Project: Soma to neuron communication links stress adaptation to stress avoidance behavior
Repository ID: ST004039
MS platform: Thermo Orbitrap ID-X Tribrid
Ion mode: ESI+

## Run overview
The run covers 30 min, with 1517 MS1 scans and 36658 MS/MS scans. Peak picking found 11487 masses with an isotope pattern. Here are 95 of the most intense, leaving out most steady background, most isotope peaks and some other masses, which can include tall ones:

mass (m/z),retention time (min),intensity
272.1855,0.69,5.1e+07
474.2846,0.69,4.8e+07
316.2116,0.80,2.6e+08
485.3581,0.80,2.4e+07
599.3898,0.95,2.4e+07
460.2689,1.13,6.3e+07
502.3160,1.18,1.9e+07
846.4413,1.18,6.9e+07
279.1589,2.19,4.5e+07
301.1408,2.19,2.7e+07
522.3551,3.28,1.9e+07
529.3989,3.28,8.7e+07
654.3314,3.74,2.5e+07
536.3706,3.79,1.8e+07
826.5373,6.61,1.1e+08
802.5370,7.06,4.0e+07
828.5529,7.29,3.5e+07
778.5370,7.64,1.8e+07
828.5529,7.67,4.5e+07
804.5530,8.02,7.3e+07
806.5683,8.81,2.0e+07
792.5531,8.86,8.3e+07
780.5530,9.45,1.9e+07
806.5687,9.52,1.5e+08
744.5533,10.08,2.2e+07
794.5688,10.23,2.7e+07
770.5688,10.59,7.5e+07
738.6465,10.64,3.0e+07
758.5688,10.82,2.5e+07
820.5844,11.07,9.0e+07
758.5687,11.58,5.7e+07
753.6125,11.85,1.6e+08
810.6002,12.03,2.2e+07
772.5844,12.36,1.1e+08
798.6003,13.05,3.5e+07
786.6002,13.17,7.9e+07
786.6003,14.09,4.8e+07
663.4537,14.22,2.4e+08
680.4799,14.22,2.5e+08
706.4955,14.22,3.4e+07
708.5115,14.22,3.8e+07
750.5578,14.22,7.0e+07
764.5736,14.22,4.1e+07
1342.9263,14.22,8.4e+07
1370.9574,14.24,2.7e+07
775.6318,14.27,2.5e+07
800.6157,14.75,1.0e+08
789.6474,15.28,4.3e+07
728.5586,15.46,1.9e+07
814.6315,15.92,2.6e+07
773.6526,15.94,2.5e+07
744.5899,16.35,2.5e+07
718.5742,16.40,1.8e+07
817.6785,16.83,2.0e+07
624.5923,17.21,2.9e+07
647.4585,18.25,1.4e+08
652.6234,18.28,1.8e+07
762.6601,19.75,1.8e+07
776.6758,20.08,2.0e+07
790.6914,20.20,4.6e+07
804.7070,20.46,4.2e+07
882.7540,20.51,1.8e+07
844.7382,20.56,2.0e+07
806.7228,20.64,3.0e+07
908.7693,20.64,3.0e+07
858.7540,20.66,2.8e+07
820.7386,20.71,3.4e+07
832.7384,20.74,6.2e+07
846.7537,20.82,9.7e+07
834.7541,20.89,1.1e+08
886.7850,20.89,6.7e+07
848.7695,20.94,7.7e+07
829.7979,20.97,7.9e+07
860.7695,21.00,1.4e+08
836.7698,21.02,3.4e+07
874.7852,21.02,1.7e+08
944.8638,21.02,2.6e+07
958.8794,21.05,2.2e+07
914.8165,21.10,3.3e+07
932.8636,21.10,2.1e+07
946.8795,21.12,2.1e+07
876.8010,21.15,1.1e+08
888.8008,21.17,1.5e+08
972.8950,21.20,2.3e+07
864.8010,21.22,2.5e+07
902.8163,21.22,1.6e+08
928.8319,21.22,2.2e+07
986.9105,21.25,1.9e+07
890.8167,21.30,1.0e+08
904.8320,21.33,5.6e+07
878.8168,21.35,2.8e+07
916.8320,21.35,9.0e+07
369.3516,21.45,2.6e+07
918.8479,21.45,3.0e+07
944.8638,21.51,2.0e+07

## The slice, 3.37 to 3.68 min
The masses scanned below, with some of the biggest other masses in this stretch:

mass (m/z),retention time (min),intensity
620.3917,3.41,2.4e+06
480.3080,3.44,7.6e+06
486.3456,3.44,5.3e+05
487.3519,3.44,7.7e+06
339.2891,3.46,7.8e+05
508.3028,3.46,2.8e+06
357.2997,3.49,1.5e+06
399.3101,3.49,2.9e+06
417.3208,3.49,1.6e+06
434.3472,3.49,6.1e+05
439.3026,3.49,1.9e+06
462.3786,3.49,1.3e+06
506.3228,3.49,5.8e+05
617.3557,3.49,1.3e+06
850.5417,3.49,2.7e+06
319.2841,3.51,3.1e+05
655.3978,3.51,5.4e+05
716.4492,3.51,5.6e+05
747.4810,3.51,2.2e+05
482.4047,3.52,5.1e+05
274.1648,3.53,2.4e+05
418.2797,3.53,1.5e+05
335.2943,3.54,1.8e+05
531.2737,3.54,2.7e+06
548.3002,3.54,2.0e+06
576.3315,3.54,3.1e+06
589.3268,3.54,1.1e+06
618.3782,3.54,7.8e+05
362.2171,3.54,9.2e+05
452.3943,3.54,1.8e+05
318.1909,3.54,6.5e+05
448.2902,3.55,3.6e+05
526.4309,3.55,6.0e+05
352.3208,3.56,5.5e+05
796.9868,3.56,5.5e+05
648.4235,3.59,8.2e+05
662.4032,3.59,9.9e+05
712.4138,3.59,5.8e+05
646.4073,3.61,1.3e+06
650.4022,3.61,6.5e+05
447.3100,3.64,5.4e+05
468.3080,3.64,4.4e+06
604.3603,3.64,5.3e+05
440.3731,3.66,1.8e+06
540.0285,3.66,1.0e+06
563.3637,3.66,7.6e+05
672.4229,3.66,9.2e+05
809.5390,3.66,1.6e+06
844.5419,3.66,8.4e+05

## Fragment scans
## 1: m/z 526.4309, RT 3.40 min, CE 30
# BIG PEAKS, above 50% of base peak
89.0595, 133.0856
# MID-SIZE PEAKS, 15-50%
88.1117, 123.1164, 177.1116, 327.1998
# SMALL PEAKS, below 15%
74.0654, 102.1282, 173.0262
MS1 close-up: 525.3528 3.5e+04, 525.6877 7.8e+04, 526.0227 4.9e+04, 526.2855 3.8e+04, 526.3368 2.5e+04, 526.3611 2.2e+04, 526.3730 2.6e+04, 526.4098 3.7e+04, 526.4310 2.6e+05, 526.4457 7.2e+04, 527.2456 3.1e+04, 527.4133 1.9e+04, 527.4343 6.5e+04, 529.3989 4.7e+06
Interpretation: The ion is C27H60NO8+.

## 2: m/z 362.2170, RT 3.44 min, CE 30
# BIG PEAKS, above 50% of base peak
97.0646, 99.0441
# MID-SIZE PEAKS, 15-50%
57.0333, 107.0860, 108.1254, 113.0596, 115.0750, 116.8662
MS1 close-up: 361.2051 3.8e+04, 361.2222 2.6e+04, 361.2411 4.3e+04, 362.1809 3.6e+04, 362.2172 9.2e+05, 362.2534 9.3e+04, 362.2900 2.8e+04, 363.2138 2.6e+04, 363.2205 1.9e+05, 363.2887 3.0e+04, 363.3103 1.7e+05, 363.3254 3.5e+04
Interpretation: The ion is C17H32NO7+.
Ranked candidates for C17H28O7 [M+NH4]+: [6-oxo-6-(2-prop-2-enoyloxyethoxy)hexyl] 6-hydroxyhexanoate, C=CC(=O)OCCOC(=O)CCCCCOC(=O)CCCCCO: 11%; C=CC(=O)OCCCOC(C1COC(C)(C)O1)C1COC(C)(C)O1: 4%; none of these: 85%

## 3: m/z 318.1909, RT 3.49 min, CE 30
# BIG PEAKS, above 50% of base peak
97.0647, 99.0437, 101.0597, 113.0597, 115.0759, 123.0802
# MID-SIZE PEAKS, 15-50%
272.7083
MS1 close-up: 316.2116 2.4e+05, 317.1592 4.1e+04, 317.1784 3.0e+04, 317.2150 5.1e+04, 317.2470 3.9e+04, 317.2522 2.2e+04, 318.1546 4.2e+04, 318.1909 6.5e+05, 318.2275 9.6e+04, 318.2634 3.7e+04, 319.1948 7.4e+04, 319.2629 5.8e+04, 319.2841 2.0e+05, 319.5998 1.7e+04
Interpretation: Best ion formula, uncertain: C15H28NO6+.

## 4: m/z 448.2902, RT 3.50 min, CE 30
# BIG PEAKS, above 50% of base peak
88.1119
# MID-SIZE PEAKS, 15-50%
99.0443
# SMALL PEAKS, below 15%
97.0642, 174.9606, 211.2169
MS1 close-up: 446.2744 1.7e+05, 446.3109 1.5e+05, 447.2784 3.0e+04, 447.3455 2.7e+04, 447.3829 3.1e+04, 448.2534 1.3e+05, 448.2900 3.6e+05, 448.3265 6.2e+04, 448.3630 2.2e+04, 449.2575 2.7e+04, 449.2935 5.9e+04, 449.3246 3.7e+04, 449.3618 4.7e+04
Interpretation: Low-mass fragments fit 99.0443 C5H7O2+, 97.0642 C6H9O+, 88.1119 C5H14N+. No formula scored well. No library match.

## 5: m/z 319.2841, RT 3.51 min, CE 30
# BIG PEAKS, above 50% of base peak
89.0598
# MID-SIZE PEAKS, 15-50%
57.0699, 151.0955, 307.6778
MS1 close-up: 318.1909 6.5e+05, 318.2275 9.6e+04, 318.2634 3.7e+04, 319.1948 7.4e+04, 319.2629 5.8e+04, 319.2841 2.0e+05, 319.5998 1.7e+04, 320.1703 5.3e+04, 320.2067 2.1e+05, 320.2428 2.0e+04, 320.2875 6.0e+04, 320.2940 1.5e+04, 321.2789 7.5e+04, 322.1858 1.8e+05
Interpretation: [M+H]+ of C18H38O4; a weak lead is Triethylene Glycol Monododecyl Ether, CCCCCCCCCCCCOCCOCCOCCO or something close to it.
Ranked candidates for C18H38O4 [M+H]+: Triethylene Glycol Monododecyl Ether, CCCCCCCCCCCCOCCOCCOCCO: 35%; none of these: 65%

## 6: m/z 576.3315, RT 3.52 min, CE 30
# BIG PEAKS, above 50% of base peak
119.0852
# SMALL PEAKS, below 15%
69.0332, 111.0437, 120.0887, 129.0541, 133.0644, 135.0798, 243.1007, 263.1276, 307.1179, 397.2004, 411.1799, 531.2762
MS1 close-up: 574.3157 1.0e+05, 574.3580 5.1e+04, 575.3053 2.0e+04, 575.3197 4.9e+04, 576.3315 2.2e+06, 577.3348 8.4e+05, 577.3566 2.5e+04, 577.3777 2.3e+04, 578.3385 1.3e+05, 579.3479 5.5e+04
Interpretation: Low-mass fragments fit 119.0852 C9H11+. Candidate ion formulas, none certain: C35H46NO6+, score 0.88. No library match.

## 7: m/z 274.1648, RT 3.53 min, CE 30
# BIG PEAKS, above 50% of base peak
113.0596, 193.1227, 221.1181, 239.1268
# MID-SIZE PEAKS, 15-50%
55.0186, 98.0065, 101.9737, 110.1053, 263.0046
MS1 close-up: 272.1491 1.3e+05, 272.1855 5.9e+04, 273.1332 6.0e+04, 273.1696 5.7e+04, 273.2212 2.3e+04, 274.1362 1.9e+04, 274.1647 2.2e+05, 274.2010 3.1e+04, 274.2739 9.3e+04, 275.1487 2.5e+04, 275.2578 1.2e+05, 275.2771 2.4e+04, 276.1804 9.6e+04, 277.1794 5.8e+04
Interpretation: Precursor loses H2O + NH3 to 239.1268. The ion is C13H24NO5+. A better scan would help confirm this.

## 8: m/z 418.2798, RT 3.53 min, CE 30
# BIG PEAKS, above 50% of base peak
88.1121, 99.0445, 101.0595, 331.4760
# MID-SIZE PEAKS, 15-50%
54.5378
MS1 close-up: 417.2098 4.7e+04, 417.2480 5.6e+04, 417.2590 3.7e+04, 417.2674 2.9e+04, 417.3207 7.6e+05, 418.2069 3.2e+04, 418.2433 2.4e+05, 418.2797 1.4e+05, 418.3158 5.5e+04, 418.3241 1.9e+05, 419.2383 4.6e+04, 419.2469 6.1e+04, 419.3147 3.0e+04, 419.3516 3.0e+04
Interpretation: Best ion formula, uncertain: C21H40NO7+. The spectrum may be mixed.

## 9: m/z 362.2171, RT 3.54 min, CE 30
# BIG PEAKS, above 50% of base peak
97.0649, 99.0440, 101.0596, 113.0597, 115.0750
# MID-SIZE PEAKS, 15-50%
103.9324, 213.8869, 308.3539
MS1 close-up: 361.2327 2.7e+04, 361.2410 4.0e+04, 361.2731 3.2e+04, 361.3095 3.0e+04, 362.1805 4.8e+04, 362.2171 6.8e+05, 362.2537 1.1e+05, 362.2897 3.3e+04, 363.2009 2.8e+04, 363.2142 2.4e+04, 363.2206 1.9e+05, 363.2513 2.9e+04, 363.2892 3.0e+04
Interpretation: The ion is C17H32NO7+.
Ranked candidates for C17H28O7 [M+NH4]+: [6-oxo-6-(2-prop-2-enoyloxyethoxy)hexyl] 6-hydroxyhexanoate, C=CC(=O)OCCOC(=O)CCCCCOC(=O)CCCCCO: 11%; C=CC(=O)OCCCOC(C1COC(C)(C)O1)C1COC(C)(C)O1: 4%; none of these: 85%

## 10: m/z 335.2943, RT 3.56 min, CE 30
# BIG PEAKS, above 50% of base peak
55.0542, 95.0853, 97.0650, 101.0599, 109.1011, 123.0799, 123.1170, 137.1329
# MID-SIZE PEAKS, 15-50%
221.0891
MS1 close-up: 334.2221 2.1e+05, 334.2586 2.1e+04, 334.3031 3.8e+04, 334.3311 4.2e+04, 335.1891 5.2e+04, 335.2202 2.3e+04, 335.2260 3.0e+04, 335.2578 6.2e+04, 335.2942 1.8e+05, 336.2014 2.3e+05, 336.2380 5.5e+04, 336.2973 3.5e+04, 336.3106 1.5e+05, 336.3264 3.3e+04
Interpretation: The ion is C22H39O2+.

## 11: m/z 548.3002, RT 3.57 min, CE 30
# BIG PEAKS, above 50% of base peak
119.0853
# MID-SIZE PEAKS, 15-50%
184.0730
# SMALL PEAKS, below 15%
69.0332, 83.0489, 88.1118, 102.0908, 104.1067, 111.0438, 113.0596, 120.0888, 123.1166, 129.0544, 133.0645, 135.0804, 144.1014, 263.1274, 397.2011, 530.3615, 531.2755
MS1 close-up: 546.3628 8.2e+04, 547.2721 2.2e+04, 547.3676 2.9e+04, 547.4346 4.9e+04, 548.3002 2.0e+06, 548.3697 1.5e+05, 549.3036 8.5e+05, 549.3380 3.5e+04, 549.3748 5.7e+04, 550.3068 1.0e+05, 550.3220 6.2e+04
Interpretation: Best ion formula, uncertain: C33H42NO6+.

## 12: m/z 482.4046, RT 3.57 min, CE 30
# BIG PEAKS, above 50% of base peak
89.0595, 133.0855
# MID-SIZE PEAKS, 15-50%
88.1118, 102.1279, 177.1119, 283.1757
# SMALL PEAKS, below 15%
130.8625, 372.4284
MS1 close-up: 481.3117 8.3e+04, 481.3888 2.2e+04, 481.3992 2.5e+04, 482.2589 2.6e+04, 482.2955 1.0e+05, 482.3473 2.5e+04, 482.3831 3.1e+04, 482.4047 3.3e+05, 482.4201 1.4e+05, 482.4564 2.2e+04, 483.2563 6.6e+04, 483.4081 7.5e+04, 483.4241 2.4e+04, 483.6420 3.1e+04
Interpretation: The ion is C25H56NO7+.

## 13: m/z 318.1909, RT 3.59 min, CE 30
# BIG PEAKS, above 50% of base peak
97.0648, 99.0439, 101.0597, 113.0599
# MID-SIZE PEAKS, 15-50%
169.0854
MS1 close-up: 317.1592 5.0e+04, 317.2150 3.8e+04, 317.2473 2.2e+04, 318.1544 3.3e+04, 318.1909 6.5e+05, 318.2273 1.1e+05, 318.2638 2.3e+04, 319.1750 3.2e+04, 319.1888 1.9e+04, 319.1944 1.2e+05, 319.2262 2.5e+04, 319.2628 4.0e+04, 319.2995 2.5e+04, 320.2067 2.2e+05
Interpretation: The ion is C15H28NO6+.

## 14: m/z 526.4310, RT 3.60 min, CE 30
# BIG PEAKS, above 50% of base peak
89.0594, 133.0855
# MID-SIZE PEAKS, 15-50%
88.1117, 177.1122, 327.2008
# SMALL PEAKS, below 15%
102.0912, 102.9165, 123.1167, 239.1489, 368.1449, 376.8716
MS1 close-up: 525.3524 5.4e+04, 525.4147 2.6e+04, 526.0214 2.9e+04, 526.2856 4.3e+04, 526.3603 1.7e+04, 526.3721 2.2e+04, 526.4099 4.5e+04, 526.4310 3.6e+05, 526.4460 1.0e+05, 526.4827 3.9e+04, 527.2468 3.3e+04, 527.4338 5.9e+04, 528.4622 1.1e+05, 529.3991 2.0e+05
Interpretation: Ion C27H60NO8+, likely [M+NH4]+ of C27H56O8; structure open.
Ranked candidates for C27H56O8 [M+NH4]+: CCCCCCCCCCCCCOCCOCCOCCOCCOCCOCCOCCO: 19%; CCCCCCCCCCCC(C)OCCOCCOCCOCCOCCOCCOCCO (in silico): 10%; none of these: 71%

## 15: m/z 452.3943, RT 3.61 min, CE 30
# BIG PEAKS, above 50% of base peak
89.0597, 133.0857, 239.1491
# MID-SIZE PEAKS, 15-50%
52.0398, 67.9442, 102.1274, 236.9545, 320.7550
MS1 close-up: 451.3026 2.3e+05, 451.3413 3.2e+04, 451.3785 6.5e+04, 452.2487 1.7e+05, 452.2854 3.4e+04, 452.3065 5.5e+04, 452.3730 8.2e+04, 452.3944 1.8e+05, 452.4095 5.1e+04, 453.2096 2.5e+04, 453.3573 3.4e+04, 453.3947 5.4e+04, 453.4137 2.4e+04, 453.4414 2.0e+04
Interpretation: The ion is C24H54NO6+. Likely class: Organooxygen compounds.

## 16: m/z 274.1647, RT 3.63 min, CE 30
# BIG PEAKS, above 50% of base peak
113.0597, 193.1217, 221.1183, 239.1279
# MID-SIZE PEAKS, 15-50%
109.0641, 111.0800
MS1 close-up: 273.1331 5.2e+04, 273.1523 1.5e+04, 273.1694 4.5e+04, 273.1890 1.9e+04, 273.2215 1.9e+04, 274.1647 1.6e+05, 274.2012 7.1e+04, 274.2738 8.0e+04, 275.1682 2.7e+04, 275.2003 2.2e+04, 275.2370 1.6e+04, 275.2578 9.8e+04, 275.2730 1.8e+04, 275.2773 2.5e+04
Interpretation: Ion C13H24NO5+, likely [M+NH4]+ of C13H20O5; structure open.

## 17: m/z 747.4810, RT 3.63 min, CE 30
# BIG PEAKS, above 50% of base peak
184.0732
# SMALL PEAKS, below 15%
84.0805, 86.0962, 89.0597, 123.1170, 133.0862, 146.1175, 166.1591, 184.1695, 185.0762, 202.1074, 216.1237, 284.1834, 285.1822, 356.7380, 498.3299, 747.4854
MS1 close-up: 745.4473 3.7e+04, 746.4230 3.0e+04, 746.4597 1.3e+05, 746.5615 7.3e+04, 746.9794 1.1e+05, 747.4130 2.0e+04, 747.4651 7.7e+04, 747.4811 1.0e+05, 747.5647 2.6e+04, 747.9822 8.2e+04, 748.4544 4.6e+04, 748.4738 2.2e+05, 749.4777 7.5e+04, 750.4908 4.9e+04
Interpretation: Low-mass fragments fit 146.1175 C7H16NO2+, 123.1170 C9H15+, 84.0805 C5H10N+. No formula scored well. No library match. The spectrum may be mixed.

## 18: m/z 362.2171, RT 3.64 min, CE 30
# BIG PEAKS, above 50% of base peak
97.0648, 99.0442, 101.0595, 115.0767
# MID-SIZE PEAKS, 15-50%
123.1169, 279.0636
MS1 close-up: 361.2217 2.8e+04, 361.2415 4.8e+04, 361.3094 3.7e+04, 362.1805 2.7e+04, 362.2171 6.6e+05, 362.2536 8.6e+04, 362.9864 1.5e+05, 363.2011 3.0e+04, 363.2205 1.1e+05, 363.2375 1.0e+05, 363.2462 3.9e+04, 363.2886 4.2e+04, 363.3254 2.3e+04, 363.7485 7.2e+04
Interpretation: The ion is C17H32NO7+.
Ranked candidates for C17H28O7 [M+NH4]+: [6-oxo-6-(2-prop-2-enoyloxyethoxy)hexyl] 6-hydroxyhexanoate, C=CC(=O)OCCOC(=O)CCCCCOC(=O)CCCCCO: 11%; C=CC(=O)OCCCOC(C1COC(C)(C)O1)C1COC(C)(C)O1: 4%; none of these: 85%

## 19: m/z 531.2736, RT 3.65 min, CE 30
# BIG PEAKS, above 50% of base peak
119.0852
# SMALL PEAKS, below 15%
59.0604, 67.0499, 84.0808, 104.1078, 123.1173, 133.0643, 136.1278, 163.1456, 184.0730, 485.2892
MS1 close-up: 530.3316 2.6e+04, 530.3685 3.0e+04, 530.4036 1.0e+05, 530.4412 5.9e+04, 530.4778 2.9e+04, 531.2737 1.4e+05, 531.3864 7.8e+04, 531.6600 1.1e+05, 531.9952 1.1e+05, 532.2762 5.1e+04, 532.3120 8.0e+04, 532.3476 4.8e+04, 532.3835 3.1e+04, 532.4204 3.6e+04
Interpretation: Low-mass fragments fit 133.0643 C9H9O+, 119.0852 C9H11+, 84.0808 C5H10N+, 59.0604 C2H7N2+. No formula scored well. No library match. The spectrum may be mixed.

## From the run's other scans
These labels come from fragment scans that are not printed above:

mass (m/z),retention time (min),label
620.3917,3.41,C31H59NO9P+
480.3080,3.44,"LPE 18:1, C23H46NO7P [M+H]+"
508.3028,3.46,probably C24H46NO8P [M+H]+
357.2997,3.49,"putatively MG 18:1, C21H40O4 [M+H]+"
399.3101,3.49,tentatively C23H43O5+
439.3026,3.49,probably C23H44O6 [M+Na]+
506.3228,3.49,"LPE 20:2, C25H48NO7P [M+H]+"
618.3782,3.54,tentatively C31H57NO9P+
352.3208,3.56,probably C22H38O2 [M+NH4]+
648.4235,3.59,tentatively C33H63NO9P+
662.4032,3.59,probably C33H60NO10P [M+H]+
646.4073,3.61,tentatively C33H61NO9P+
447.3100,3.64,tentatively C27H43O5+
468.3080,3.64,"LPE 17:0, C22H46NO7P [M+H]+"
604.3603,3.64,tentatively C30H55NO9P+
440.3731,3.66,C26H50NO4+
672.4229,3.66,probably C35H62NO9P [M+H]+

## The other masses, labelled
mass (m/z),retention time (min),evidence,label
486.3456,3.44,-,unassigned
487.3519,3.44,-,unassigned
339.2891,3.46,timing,probably [M+H-H2O]+ of the molecule that gives 357.2997 (putatively MG 18:1)
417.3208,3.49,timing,probably [M+H]+ of the molecule that gives 439.3026 (C23H44O6)
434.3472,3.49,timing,probably [M+NH4]+ of the molecule that gives 439.3026 (C23H44O6)
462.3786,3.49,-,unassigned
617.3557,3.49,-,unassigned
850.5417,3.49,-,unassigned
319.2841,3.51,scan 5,"tentatively Triethylene Glycol Monododecyl Ether or an isomer, C18H38O4 [M+H]+, usually a lab contaminant"
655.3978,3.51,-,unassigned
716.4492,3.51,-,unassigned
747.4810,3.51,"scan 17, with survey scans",probably an isotope peak of 746.9789
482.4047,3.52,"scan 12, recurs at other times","C25H56NO7+ (perhaps background, or a peak's tail)"
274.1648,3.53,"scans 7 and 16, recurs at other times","probably C13H20O5 [M+NH4]+ (perhaps background, or a peak's tail)"
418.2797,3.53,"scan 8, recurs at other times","tentatively C21H40NO7+ (the spectrum may be mixed) (perhaps background, or a peak's tail)"
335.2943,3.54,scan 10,C22H39O2+
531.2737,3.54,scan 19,unassigned
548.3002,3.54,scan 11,tentatively C33H42NO6+
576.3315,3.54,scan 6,unassigned
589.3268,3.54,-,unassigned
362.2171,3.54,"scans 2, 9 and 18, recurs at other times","C17H32NO7+ (perhaps background, or a peak's tail)"
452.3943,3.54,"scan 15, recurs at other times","C24H54NO6+ (perhaps background, or a peak's tail)"
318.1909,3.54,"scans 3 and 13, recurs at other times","tentatively C15H28NO6+ (perhaps background, or a peak's tail)"
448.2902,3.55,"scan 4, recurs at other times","unassigned (perhaps background, or a peak's tail)"
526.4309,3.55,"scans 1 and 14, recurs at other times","probably C27H56O8 [M+NH4]+ (perhaps background, or a peak's tail)"
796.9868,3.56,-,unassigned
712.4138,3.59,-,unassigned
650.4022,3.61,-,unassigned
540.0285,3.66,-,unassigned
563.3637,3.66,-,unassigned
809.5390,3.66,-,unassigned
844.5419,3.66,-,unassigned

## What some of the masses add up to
- At 3.49 min, 2 masses probably come from one molecule, putatively MG 18:1 (C21H40O4): 357.2997 [M+H]+ and 339.2891 [M+H-H2O]+.
- At 3.49 min, 3 masses probably come from one molecule, C23H44O6: 439.3026 [M+Na]+, 417.3208 [M+H]+ and 434.3472 [M+NH4]+.